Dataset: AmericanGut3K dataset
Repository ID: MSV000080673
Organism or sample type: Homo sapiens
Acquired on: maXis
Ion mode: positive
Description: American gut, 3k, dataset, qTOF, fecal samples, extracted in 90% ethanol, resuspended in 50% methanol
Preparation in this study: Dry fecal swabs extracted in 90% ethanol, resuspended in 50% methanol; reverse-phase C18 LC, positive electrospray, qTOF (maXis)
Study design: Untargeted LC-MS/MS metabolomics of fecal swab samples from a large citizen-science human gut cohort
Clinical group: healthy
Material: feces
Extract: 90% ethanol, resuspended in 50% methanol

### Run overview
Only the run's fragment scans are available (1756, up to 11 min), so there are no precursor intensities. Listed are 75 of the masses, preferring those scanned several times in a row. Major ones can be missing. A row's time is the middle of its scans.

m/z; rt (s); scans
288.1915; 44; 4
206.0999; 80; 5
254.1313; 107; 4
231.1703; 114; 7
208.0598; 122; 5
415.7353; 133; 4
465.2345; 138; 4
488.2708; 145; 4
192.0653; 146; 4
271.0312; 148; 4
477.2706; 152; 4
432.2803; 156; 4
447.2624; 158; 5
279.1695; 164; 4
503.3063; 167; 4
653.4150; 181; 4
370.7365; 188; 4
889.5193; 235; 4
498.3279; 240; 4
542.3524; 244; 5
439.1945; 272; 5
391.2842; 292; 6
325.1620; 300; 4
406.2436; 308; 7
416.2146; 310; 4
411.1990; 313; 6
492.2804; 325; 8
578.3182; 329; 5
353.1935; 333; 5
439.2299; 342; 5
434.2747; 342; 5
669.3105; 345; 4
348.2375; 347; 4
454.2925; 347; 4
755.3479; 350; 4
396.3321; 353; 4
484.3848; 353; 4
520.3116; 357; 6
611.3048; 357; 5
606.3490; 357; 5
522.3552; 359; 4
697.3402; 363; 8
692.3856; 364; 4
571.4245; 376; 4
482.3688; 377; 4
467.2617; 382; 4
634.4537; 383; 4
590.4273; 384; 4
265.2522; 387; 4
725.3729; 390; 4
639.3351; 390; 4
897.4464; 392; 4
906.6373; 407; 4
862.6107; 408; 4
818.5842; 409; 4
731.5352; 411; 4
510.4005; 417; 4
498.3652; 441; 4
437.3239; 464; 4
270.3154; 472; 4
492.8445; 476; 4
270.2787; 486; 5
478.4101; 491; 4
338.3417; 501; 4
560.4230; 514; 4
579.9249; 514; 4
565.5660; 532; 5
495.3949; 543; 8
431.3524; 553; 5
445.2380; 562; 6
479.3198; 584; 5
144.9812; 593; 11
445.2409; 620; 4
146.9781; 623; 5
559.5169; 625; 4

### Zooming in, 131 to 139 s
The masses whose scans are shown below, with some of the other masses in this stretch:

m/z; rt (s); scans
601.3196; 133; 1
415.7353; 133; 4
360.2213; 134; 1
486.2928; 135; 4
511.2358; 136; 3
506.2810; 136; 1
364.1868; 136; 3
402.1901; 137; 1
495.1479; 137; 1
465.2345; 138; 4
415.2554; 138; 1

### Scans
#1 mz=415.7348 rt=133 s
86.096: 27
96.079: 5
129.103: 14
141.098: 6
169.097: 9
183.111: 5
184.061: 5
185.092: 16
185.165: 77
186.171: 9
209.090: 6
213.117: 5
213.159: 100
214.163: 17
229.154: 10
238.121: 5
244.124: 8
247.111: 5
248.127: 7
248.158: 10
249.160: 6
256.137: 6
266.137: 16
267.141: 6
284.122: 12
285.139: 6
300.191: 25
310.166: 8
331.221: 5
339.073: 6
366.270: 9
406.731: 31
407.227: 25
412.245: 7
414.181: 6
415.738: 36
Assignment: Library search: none. Formula: undetermined. Low-mass fragments fit 129.103 C6H13N2O+, 86.096 C5H12N+. Possible markers: 86.096 (leucine or isoleucine immonium).

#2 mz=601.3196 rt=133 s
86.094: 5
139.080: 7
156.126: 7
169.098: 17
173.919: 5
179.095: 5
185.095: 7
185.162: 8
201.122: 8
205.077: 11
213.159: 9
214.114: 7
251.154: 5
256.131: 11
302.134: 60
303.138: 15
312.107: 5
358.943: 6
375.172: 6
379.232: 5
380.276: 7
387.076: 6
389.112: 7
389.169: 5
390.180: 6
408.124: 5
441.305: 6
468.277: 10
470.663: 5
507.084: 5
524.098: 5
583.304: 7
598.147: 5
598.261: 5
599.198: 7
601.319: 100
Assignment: Tentative composition C26H45N6O10+.
Chance of each structure for C26H44N6O10 [M+H]+: 15% CC(C)CC(NC(=O)C(N)C(C)C)C(=O)NC(CO)C(=O)N1CCCC1C(=O)NC(C)C(=O)NC(CC(=O)O)C(=O)O; 3% CCC(C)C(N)C(=O)NC(C(=O)NC(CO)C(=O)N1CCCC1C(=O)NCC(=O)NC(CCC(=O)O)C(=O)O)C(C)C (in silico); 82% other
Peak formulas, by exact mass: 601.319 C26H45N6O10+ precursor; 583.304 C26H43N6O9+ loss of H2O; 468.277 C21H42NO10+; 390.180 C11H28N5O10+; 387.076 C13H15N4O10+; 380.276 C17H38N3O6+; 375.172 C11H27N4O10+; 302.134 C12H20N3O6+; 251.154 C17H19N2+; 213.159 C11H21N2O2+; 205.077 C14H9N2+; 201.122 C9H17N2O3+; 185.095 C13H13O+

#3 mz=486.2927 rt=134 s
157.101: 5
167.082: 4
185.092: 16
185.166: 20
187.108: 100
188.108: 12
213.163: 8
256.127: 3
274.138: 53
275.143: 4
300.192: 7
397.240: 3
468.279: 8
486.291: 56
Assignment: C22H40N5O7+; most likely C22H39N5O7 as [M+H]+. No structure assigned. Class: Polypeptides.
Peak formulas, by exact mass: 486.291 C22H40N5O7+ precursor; 468.279 C22H38N5O6+ loss of H2O; 300.192 C14H26N3O4+; 274.138 C11H20N3O5+; 213.163 C16H21+; 188.108 C12H14NO+; 187.108 C8H15N2O3+; 185.092 C8H13N2O3+; 167.082 C8H11N2O2+; 157.101 C12H13+

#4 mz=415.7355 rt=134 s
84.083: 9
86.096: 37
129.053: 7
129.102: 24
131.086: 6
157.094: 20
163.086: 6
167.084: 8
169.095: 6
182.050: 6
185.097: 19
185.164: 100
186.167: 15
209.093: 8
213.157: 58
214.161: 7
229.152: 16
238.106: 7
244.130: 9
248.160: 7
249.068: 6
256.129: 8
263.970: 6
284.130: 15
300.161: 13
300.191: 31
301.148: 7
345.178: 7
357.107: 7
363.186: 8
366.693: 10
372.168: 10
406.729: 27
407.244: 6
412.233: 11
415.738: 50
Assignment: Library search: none. Formula: undetermined. Low-mass fragments fit 129.102 C6H13N2O+, 86.096 C5H12N+. Possible markers: 86.096 (leucine or isoleucine immonium).

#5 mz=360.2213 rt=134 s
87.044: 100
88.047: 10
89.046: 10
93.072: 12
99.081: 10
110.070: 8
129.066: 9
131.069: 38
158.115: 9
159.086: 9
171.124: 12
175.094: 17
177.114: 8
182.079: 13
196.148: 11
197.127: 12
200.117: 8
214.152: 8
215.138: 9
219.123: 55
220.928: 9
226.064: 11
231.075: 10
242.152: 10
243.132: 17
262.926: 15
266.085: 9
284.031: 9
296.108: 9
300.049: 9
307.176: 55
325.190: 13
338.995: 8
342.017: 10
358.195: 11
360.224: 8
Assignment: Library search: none. Formula: undetermined. Low-mass fragments fit 129.066 C5H9N2O2+, 110.070 C5H8N3+, 99.081 C6H11O+, 87.044 C4H7O2+.

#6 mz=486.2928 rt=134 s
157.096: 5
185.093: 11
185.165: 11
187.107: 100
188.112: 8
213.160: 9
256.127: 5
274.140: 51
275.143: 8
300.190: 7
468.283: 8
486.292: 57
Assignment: C22H40N5O7+; most likely C22H39N5O7 as [M+H]+. No structure assigned. Class: Polypeptides.
Peak formulas, by exact mass: 486.292 C22H40N5O7+ precursor; 468.283 C22H38N5O6+ loss of H2O; 300.190 C14H26N3O4+; 274.140 C11H20N3O5+; 256.127 C11H18N3O4+; 213.160 C11H21N2O2+; 187.107 C8H15N2O3+; 185.165 C10H21N2O+; 185.093 C11H11N3+•; 157.096 C7H13N2O2+

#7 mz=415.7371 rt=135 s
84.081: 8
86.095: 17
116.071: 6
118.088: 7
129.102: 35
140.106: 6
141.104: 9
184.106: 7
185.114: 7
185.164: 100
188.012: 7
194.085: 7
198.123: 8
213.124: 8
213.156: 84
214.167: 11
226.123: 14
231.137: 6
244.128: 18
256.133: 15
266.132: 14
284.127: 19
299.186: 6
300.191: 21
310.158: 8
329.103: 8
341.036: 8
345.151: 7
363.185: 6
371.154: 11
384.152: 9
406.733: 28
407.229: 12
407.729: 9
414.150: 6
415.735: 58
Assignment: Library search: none. Formula: undetermined. Low-mass fragments fit 116.071 C5H10NO2+, 86.095 C5H12N+, 84.081 C5H10N+. Possible markers: 86.095 (leucine or isoleucine immonium).

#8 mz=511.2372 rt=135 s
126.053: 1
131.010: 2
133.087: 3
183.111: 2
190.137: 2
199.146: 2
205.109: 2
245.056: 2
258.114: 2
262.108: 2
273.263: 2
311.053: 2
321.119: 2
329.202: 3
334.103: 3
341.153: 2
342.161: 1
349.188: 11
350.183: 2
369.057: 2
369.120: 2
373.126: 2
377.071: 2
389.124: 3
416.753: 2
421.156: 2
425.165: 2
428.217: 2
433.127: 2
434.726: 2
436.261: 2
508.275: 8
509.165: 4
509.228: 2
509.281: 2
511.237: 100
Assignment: Tentative composition C20H40NaO13+. Another ion of the same compound would help confirm this.

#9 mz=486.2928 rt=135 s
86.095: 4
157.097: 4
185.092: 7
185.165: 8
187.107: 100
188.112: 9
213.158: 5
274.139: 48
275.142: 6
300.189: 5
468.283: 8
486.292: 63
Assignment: C22H40N5O7+; most likely C22H39N5O7 as [M+H]+. No structure assigned. Class: Polypeptides.
Peak formulas, by exact mass: 486.292 C22H40N5O7+ precursor; 468.283 C22H38N5O6+ loss of H2O; 300.189 C9H26N5O6+; 274.139 C11H20N3O5+; 187.107 C8H15N2O3+; 185.165 C10H21N2O+; 185.092 C8H13N2O3+

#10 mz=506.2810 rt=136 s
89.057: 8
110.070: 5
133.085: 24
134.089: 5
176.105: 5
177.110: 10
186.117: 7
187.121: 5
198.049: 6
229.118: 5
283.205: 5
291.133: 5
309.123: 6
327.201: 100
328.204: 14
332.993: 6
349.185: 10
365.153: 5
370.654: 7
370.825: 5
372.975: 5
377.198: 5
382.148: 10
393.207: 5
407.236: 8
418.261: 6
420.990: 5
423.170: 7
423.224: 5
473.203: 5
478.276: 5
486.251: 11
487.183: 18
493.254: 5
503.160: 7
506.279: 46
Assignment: C20H44NO13+; most likely C20H40O13 as [M+NH4]+. No structure assigned. Class: Organooxygen compounds. This scan alone may not settle the call.
Chance of each structure for C20H40O13 [M+NH4]+: 16% OCCOCCOCCOCCOCCOCCOCCOC1OC(CO)C(O)C(O)C1O (in silico); 84% other
Peak formulas, by exact mass: 506.279 C20H44NO13+ precursor; 423.224 C19H35O10+; 327.201 C14H31O8+; 133.085 C6H13O3+

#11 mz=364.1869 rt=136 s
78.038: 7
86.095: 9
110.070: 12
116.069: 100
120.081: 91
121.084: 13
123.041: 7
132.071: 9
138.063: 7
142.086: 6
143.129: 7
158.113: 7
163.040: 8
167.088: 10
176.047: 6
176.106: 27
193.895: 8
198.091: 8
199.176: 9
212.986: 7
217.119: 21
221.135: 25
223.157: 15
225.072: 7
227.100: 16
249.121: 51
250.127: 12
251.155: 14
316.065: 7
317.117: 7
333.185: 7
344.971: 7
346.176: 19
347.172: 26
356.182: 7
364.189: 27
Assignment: Tentative composition C18H26N3O5+. This spectrum alone may not be enough to confirm it.

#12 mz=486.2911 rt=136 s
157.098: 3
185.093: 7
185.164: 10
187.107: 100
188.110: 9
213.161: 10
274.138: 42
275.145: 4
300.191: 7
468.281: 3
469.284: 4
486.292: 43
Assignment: C22H40N5O7+; most likely C22H39N5O7 as [M+H]+. No structure assigned. Class: Polypeptides.
Chance of each structure for C22H39N5O7 [M+H]+: 11% CC(C)CC(NC(=O)C(N)C(C)C)C(=O)NC(CO)C(=O)N1CCCC1C(=O)NC(C)C(=O)O; 3% CCC(C)C(NC(=O)C(N)C(C)C)C(=O)NC(CO)C(=O)N1CCCC1C(=O)NC(C)C(=O)O (in silico); 86% other
Peak formulas, by exact mass: 486.292 C22H40N5O7+ precursor; 300.191 C14H26N3O4+; 274.138 C11H20N3O5+; 187.107 C8H15N2O3+; 185.164 C10H21N2O+

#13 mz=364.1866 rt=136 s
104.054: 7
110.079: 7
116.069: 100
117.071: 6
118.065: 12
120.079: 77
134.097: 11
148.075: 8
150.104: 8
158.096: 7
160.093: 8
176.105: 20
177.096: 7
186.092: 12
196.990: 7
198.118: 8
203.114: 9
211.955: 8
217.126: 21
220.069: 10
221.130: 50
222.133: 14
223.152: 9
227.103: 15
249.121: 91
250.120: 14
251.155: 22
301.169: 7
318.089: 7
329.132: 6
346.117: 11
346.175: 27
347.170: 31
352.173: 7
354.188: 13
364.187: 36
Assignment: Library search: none. Formula: undetermined. Losses from the precursor: H2O to 346.175. Low-mass fragments fit 158.096 C11H12N+, 118.065 C8H8N+.

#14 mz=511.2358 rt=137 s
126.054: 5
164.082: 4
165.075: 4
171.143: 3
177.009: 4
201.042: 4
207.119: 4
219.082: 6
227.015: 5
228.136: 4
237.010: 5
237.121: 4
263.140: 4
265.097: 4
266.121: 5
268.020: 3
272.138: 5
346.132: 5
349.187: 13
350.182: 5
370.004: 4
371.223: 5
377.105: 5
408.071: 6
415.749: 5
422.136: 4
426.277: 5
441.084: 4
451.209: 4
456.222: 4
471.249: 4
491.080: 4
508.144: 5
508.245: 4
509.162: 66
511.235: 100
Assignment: Appears at about the same time as scan 10, and together they fit one molecule, C20H40O13, as [M+NH4]+ there and [M+Na]+ here. The ion is then C20H40NaO13+.

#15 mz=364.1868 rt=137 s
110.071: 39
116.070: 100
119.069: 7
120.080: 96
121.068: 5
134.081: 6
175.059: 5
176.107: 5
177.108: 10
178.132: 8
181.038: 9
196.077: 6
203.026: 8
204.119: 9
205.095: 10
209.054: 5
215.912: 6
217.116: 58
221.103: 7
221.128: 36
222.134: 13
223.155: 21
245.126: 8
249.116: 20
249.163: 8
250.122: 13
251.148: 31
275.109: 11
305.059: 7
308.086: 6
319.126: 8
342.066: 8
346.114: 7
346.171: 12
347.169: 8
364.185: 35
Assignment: Tentative composition C18H26N3O5+.
Chance of each structure for C18H25N3O5 [M+H]+: 19% Phe-Thr-Pro, CC(O)C(NC(=O)C(N)Cc1ccccc1)C(=O)N1CCCC1C(=O)O; 19% Thr-Phe-Pro, CC(O)C(N)C(=O)NC(Cc1ccccc1)C(=O)N1CCCC1C(=O)O; 62% other
Peak formulas, by exact mass: 364.185 C18H26N3O5+ precursor; 319.126 C16H19N2O5+ loss of C2H7N; 250.122 C17H16NO+; 249.116 C17H15NO+•; 223.155 C13H21NO2+•; 221.128 C12H17N2O2+; 209.054 C9H9N2O4+; 178.132 C10H16N3+; 176.107 C11H14NO+; 175.059 C7H11O5+; 134.081 C5H12NO3+; 120.080 C8H10N+; 116.070 C5H10NO2+; 110.071 C5H8N3+

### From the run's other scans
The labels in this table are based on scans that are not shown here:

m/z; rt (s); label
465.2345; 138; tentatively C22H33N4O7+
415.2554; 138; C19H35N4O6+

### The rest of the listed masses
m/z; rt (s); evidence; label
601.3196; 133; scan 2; tentatively C26H45N6O10+
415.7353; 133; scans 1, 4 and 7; unassigned
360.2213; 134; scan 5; unassigned
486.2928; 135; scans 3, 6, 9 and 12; probably C22H39N5O7 [M+H]+
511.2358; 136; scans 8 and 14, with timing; probably [M+Na]+ of the molecule that gives 506.2810 (C20H40O13), in a PEG-type series, so probably a contaminant
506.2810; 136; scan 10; probably C20H40O13 [M+NH4]+, in a PEG-type series, so probably a contaminant
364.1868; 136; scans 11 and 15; tentatively C18H26N3O5+
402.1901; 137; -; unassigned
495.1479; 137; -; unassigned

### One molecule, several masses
- At 136 s, 2 masses probably come from one molecule, C20H40O13, in a PEG-type series, so probably a contaminant: 506.2810 [M+NH4]+ and 511.2358 [M+Na]+.